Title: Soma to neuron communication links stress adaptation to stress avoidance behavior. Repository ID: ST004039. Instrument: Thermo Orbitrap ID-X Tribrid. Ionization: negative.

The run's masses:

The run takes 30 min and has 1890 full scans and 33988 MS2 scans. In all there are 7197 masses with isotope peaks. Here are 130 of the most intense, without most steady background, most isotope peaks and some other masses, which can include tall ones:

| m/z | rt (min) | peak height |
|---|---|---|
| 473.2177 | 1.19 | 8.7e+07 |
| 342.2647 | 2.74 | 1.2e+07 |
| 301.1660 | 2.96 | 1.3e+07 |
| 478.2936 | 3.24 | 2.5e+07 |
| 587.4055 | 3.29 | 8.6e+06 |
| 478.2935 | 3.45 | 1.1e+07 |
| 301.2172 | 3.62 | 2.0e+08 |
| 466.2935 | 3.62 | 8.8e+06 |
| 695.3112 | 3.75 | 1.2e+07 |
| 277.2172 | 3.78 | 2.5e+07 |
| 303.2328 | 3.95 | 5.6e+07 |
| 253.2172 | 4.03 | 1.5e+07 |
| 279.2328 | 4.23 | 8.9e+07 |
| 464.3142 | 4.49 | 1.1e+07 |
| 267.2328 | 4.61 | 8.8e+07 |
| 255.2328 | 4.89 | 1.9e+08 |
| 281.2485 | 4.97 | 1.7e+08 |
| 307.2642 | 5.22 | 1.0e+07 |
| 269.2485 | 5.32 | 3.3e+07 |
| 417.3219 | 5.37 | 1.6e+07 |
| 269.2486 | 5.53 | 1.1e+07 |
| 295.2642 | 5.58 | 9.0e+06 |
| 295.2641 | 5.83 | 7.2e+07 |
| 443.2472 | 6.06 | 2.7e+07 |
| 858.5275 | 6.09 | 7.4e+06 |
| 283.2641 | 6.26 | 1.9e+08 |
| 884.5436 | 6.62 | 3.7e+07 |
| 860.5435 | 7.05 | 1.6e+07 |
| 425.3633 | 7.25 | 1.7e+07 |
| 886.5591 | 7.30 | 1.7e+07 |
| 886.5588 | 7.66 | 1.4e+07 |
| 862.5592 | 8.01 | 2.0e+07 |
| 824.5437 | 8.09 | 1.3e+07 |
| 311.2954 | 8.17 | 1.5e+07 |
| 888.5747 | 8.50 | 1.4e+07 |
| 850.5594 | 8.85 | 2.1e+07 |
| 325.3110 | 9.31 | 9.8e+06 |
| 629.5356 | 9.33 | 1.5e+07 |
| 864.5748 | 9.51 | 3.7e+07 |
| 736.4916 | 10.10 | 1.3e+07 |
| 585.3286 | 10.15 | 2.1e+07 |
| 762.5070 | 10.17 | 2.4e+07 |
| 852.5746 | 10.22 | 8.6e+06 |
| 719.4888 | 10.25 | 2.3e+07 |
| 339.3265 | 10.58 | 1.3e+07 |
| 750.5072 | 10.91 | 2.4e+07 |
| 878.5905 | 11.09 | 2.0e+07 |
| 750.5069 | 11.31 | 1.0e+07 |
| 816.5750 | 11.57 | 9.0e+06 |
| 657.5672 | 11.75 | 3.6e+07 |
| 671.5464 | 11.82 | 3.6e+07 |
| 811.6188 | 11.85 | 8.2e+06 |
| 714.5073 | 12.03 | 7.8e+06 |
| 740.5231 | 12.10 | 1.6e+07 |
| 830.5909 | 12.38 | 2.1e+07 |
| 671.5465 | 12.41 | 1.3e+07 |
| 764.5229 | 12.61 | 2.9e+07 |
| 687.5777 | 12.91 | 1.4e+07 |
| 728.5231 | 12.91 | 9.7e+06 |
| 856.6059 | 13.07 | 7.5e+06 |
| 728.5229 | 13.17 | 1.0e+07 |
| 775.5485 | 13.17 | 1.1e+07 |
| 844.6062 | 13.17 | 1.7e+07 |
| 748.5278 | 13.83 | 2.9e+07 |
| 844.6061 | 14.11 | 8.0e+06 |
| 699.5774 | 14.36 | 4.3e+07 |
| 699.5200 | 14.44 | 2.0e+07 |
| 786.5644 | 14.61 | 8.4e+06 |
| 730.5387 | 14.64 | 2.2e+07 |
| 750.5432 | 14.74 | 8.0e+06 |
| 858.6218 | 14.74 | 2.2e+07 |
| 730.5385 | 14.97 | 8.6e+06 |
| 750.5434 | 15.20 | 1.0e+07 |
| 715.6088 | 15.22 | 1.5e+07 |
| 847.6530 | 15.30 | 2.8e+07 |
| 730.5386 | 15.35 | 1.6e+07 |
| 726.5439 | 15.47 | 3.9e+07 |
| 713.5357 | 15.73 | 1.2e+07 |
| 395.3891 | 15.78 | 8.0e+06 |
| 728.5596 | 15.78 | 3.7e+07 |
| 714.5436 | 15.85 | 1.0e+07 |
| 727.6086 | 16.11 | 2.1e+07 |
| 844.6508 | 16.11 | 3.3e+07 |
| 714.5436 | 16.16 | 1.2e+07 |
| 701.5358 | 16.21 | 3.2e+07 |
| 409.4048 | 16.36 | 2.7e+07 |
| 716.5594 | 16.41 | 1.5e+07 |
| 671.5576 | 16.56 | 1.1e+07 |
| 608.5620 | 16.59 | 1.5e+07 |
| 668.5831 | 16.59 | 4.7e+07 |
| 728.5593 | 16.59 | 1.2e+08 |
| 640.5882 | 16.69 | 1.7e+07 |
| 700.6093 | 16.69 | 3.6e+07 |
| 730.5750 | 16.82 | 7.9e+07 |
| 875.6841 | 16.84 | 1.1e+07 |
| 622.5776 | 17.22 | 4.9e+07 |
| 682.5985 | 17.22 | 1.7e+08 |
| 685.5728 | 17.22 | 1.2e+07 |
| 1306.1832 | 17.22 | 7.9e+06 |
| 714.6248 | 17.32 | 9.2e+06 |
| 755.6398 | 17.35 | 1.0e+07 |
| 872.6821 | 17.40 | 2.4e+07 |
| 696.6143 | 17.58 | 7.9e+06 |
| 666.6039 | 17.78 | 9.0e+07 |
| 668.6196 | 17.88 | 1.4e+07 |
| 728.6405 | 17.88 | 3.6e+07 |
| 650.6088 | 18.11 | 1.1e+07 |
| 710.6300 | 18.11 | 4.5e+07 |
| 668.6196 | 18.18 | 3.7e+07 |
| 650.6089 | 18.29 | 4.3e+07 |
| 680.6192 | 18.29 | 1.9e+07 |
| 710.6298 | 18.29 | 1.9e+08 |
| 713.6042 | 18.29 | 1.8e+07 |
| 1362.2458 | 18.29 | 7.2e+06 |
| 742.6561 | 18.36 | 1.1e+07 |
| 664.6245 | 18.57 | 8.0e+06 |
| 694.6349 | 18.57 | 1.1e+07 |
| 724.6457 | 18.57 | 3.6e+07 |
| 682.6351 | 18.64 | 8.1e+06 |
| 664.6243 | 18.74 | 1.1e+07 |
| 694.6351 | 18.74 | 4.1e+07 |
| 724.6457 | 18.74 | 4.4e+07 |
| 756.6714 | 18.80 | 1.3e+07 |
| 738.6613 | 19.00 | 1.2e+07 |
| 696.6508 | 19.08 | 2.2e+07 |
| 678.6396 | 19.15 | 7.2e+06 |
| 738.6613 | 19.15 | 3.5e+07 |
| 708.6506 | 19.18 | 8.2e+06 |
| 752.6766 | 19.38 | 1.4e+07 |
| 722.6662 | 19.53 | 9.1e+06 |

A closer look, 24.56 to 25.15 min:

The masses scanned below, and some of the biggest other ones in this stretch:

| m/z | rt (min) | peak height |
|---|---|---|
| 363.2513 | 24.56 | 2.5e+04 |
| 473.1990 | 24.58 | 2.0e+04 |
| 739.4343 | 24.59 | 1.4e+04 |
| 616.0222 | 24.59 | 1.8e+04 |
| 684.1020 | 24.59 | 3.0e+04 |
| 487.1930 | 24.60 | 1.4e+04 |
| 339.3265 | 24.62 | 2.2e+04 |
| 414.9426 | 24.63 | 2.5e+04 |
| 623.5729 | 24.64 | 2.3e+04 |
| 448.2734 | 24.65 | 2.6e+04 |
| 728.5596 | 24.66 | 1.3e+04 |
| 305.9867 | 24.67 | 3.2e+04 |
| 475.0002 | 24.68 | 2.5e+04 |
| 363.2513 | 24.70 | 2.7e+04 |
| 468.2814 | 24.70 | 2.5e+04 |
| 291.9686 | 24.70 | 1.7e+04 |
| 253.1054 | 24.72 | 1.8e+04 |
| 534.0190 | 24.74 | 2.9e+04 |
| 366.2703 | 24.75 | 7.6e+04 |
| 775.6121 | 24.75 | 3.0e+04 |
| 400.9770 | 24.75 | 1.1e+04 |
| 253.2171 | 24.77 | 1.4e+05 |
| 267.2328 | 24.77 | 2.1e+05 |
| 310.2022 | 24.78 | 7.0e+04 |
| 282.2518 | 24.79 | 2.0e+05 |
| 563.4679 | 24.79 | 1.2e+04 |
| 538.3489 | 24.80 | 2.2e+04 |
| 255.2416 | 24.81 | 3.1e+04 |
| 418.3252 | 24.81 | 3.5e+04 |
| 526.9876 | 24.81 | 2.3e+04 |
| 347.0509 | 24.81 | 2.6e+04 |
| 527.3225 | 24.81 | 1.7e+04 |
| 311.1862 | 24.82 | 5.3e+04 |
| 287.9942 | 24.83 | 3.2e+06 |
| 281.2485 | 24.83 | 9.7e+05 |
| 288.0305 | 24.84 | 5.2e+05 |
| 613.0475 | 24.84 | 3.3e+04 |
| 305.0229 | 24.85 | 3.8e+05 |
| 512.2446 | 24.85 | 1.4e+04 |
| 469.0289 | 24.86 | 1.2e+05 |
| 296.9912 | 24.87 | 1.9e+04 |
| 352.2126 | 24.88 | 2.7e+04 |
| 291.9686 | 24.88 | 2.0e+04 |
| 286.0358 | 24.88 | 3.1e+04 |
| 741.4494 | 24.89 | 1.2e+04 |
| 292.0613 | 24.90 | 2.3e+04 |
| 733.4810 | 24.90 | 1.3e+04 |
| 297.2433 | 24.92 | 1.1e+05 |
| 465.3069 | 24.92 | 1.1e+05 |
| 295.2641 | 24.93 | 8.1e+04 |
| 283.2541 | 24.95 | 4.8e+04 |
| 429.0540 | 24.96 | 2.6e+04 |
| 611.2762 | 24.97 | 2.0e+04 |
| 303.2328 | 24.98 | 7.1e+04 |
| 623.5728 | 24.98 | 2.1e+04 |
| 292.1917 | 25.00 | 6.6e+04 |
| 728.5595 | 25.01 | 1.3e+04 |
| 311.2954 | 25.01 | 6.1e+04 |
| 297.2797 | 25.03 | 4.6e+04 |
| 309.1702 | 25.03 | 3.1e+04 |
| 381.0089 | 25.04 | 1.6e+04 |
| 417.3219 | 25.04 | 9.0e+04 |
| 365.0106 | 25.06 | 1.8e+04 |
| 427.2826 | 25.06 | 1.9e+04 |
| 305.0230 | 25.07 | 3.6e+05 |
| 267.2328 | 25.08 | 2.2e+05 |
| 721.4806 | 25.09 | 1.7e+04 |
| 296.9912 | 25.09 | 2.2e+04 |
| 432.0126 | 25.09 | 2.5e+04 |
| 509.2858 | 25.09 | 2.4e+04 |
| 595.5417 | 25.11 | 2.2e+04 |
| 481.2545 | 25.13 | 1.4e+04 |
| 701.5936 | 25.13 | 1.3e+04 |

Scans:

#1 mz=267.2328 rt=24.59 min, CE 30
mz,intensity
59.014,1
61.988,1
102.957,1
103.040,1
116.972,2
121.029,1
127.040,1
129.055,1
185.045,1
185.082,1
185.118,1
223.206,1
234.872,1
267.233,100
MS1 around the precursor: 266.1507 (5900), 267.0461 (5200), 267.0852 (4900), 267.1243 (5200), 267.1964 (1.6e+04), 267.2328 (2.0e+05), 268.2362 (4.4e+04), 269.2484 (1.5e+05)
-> Ion formula probably C17H31O2-.

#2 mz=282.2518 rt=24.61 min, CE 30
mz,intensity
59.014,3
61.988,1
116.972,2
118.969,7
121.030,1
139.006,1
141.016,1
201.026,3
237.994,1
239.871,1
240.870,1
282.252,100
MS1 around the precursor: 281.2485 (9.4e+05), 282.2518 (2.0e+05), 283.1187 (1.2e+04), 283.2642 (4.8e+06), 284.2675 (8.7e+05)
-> Ion formula probably C18H33O2-. What was isolated is the M+1 isotope of that ion.

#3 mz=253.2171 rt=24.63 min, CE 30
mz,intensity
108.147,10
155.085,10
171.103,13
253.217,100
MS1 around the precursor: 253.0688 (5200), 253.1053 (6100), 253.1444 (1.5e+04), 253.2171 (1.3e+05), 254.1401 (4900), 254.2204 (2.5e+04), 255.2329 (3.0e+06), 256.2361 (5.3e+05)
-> The ion is C16H29O2-. A better scan would help confirm this.

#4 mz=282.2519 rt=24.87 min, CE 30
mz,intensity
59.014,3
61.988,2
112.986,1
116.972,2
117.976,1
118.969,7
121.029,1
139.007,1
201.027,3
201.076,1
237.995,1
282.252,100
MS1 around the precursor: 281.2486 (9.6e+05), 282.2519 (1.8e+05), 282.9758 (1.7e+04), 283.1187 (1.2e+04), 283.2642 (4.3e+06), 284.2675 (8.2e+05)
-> Ion formula probably C18H33O2-. What was isolated is the M+1 isotope of that ion.

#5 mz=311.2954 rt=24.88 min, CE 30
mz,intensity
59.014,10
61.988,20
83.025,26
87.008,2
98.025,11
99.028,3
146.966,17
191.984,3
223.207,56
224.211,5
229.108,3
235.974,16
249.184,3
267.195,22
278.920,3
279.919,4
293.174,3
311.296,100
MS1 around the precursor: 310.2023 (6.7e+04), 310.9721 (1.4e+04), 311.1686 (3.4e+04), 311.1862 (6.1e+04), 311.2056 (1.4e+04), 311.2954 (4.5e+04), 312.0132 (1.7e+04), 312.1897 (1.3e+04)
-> Ion formula probably C20H39O2-. A better scan would help confirm this. The spectrum may be mixed.

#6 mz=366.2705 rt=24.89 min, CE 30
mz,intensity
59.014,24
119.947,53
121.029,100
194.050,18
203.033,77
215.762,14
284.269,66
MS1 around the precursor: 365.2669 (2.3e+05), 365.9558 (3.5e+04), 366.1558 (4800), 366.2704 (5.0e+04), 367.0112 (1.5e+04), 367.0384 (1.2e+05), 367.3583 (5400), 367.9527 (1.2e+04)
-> Not annotated. The spectrum may be mixed.

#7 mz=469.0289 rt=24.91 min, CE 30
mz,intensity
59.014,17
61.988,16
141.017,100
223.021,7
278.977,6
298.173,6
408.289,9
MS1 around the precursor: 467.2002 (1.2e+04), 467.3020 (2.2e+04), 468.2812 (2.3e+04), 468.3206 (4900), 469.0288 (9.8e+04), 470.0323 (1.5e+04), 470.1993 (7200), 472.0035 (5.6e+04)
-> Reads as salt cluster ion (C12H18O12Na5-).

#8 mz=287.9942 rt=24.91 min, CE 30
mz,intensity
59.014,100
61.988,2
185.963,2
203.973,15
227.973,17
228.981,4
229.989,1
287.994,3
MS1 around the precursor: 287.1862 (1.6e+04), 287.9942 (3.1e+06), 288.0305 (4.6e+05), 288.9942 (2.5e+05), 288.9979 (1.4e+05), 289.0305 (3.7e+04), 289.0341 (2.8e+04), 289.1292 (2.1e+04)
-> Ranked ion formulas (unconfirmed): C8H8N3O5P2- 0.69; C6H11NO8PS- 0.20. The first would be C8H9N3O5P2 as [M-H]-. Under C8H8N3O5P2-: assigned ions: 227.973 C6H4N3O3P2-, 203.973 C4H4N3O3P2-, 59.014 C2H3O2-. Neutral losses: C2H4O2 to 227.973.

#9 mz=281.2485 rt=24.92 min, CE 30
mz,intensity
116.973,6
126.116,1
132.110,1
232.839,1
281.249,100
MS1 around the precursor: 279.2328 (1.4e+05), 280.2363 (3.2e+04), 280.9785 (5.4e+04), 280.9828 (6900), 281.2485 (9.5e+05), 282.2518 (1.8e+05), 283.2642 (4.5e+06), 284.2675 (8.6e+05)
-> Ion formula probably C18H33O2-. A better scan would help confirm this.

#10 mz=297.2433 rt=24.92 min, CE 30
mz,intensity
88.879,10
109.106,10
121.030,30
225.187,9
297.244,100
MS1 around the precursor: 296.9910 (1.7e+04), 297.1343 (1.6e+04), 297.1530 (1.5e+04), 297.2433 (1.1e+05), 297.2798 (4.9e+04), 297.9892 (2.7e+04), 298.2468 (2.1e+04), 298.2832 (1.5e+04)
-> The ion is C18H33O3-. The spectrum may be mixed.

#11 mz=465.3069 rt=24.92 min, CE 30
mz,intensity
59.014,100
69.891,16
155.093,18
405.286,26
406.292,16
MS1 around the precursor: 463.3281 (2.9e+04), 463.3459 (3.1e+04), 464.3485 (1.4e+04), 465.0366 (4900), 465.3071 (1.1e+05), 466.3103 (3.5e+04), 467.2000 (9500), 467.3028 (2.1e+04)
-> Ranked ion formulas (unconfirmed): C23H45O9- 0.52. Under C23H45O9-: assigned product ions: 405.286 C21H41O7-, 59.014 C2H3O2-. Neutral losses: C2H4O2 to 405.286.

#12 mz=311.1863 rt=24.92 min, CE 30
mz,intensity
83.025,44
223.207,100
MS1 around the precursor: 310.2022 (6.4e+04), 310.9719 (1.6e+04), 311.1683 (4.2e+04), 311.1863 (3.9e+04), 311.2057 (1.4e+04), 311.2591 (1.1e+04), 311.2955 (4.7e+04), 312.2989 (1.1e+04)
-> The ion is C17H27O5-. A better scan would help confirm this. The spectrum may be mixed.
Peaks: 223.207 C15H27O- loss of C2O4

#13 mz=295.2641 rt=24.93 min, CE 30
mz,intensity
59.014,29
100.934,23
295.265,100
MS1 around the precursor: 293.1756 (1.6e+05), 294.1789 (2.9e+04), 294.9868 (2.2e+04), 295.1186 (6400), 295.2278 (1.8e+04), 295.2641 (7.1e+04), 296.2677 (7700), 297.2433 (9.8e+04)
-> Ion formula probably C19H35O2-. A better scan would help confirm this.
Peaks: 59.014 C2H3O2-; 295.265 C19H35O2- (precursor)

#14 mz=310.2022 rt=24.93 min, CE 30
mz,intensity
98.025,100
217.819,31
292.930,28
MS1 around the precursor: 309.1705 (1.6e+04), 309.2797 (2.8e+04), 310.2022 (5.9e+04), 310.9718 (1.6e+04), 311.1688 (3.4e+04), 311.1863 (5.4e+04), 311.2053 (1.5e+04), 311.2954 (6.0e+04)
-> Ion C17H28NO4-, likely [M-H]- of C17H29NO4; structure open. A better scan would help confirm this.
Peaks: 98.025 C4H4NO2-

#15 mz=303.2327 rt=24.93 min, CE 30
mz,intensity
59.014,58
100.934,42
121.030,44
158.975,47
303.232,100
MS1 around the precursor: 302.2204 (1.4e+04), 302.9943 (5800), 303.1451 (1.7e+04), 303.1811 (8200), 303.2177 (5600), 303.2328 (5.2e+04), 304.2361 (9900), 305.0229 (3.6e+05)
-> Ion formula probably C20H31O2-.
Peaks: 59.014 C2H3O2-; 121.030 C7H5O2-; 303.232 C20H31O2- (precursor)

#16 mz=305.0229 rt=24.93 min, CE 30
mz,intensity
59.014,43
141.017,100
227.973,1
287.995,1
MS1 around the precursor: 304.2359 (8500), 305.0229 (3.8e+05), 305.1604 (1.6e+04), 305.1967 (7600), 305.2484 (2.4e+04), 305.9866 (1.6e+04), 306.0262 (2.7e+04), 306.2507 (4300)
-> Reads as salt cluster ion (C8H12O8Na3-).

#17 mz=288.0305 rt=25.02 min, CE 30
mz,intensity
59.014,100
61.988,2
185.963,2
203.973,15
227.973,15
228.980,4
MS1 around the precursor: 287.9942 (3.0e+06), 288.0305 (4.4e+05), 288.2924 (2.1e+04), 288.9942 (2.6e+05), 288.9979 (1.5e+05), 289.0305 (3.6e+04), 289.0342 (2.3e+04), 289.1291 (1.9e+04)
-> Ranked ion formulas (unconfirmed): C7H15NO7PS- 0.10. The spectrum may be mixed.

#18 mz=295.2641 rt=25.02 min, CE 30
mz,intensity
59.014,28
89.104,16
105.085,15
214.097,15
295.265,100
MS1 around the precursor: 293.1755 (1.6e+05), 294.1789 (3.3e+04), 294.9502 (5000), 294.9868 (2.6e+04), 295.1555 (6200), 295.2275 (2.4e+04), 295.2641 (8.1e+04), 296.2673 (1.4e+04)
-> Ion formula probably C19H35O2-. A better scan would help confirm this.

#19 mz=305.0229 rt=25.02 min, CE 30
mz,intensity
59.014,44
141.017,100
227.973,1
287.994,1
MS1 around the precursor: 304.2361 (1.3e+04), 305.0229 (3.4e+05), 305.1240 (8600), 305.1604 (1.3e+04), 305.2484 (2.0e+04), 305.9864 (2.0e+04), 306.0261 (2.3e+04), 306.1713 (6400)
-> Reads as salt cluster ion (C8H12O8Na3-).

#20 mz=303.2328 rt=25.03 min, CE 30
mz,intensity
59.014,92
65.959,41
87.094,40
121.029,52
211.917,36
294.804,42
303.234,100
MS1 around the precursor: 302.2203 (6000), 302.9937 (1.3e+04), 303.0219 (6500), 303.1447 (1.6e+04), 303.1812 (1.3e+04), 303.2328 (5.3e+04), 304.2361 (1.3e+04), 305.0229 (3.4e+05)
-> Ion formula probably C20H31O2-. The spectrum may be mixed.

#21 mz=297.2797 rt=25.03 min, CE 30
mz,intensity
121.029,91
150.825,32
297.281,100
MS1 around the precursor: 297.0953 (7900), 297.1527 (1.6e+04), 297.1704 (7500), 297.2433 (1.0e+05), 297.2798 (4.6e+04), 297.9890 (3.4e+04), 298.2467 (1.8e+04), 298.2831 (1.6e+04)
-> Ion formula probably C19H37O2-. A better scan would help confirm this. The spectrum may be mixed.

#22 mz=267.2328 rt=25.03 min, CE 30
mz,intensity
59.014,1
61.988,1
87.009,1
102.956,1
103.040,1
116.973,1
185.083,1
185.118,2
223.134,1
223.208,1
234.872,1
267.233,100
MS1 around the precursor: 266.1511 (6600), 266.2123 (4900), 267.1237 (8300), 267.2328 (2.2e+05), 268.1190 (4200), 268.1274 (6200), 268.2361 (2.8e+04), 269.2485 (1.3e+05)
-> Ion formula probably C17H31O2-.

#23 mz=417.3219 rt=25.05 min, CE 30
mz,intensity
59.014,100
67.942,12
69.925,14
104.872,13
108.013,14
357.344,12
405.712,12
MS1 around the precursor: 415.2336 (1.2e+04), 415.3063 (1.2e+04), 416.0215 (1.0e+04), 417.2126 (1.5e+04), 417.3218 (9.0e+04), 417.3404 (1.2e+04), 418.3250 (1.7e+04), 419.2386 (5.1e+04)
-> Ion formula probably C23H45O6-.
Peaks: 59.014 C2H3O2-

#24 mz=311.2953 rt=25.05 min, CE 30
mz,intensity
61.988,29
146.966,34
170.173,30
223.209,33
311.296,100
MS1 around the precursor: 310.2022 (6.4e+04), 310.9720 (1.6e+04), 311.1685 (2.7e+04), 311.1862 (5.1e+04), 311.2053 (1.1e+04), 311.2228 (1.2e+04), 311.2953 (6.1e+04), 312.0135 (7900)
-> Ion formula probably C20H39O2-. A better scan would help confirm this. The spectrum may be mixed.

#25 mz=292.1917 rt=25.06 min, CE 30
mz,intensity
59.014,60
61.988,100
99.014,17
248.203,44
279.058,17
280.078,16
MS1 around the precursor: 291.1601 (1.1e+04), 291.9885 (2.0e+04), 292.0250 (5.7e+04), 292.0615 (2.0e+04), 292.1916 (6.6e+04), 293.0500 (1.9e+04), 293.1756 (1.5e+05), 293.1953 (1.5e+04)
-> Ion formula probably C17H26NO3-. This ion alone may not settle the call. The spectrum may be mixed.
Peaks: 59.014 C2H3O2-; 248.203 C16H26NO- loss of CO2

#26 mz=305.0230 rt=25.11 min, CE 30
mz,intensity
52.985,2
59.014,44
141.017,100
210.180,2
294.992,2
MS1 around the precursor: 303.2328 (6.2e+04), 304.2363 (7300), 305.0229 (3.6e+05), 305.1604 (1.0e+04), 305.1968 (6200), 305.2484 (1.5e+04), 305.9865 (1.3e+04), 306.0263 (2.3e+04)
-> Reads as salt cluster ion (C8H12O8Na3-). A better scan would help confirm this.

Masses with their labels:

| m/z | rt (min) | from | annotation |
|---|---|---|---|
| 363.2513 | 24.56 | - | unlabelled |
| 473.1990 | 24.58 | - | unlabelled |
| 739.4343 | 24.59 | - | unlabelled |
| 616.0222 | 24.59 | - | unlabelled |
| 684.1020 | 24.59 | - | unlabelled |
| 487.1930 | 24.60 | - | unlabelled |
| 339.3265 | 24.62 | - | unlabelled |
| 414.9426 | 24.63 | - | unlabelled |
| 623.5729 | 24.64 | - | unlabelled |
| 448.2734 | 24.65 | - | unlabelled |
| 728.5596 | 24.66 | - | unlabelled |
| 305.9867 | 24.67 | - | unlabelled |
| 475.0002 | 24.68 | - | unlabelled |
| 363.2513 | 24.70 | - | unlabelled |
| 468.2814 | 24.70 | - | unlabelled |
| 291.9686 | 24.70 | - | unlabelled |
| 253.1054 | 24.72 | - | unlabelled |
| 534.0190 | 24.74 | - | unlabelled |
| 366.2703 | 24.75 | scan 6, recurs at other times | unlabelled (perhaps background, or a peak's tail) |
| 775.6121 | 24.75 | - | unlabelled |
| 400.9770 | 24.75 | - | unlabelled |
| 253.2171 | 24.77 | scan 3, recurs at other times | probably C16H29O2- (perhaps background, or a peak's tail) |
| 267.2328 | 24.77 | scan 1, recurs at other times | tentatively C17H31O2- (perhaps background, or a peak's tail) |
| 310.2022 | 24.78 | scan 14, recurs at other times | probably C17H29NO4 [M-H]- (perhaps background, or a peak's tail) |
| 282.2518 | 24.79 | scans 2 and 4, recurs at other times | perhaps an isotope peak of C18H33O2- (perhaps background, or a peak's tail) |
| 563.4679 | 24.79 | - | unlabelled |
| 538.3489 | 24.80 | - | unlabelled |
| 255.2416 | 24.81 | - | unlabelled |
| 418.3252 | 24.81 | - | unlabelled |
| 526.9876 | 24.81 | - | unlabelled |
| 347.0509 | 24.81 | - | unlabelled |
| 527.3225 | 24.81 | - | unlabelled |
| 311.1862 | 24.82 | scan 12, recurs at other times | probably C17H27O5- (the spectrum may be mixed) (perhaps background, or a peak's tail) |
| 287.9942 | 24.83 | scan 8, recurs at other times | unlabelled (perhaps background, or a peak's tail) |
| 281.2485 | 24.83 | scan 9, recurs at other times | tentatively C18H33O2- (perhaps background, or a peak's tail) |
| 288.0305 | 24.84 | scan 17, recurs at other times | unlabelled (perhaps background, or a peak's tail) |
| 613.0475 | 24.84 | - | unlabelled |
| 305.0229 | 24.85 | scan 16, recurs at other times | probably a salt cluster ion (perhaps background, or a peak's tail) |
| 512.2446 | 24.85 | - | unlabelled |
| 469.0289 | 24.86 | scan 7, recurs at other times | probably a salt cluster ion (perhaps background, or a peak's tail) |
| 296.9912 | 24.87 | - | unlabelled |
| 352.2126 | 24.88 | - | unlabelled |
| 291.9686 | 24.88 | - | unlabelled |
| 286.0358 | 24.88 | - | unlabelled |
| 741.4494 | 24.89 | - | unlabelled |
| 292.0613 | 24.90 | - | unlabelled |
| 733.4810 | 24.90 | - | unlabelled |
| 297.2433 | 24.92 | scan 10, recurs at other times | probably C18H33O3- (the spectrum may be mixed) (perhaps background, or a peak's tail) |
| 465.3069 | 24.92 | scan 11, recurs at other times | unlabelled (perhaps background, or a peak's tail) |
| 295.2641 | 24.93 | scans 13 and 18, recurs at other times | tentatively C19H35O2- (perhaps background, or a peak's tail) |
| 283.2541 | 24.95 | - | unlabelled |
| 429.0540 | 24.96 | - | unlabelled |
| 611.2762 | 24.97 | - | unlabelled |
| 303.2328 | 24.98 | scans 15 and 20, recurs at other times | tentatively C20H31O2- (perhaps background, or a peak's tail) |
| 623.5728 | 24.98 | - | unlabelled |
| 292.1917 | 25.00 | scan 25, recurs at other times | tentatively C17H26NO3- (the spectrum may be mixed) (perhaps background, or a peak's tail) |
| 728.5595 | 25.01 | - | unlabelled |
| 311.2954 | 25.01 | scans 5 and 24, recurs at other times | tentatively C20H39O2- (the spectrum may be mixed) (perhaps background, or a peak's tail) |
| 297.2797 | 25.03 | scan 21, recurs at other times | tentatively C19H37O2- (the spectrum may be mixed) (perhaps background, or a peak's tail) |
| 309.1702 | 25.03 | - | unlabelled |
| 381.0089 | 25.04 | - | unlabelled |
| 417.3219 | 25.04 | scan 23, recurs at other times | tentatively C23H45O6- (perhaps background, or a peak's tail) |
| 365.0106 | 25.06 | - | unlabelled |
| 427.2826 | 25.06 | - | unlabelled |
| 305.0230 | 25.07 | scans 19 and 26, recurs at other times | probably a salt cluster ion (perhaps background, or a peak's tail) |
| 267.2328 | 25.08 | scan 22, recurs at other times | tentatively C17H31O2- (perhaps background, or a peak's tail) |
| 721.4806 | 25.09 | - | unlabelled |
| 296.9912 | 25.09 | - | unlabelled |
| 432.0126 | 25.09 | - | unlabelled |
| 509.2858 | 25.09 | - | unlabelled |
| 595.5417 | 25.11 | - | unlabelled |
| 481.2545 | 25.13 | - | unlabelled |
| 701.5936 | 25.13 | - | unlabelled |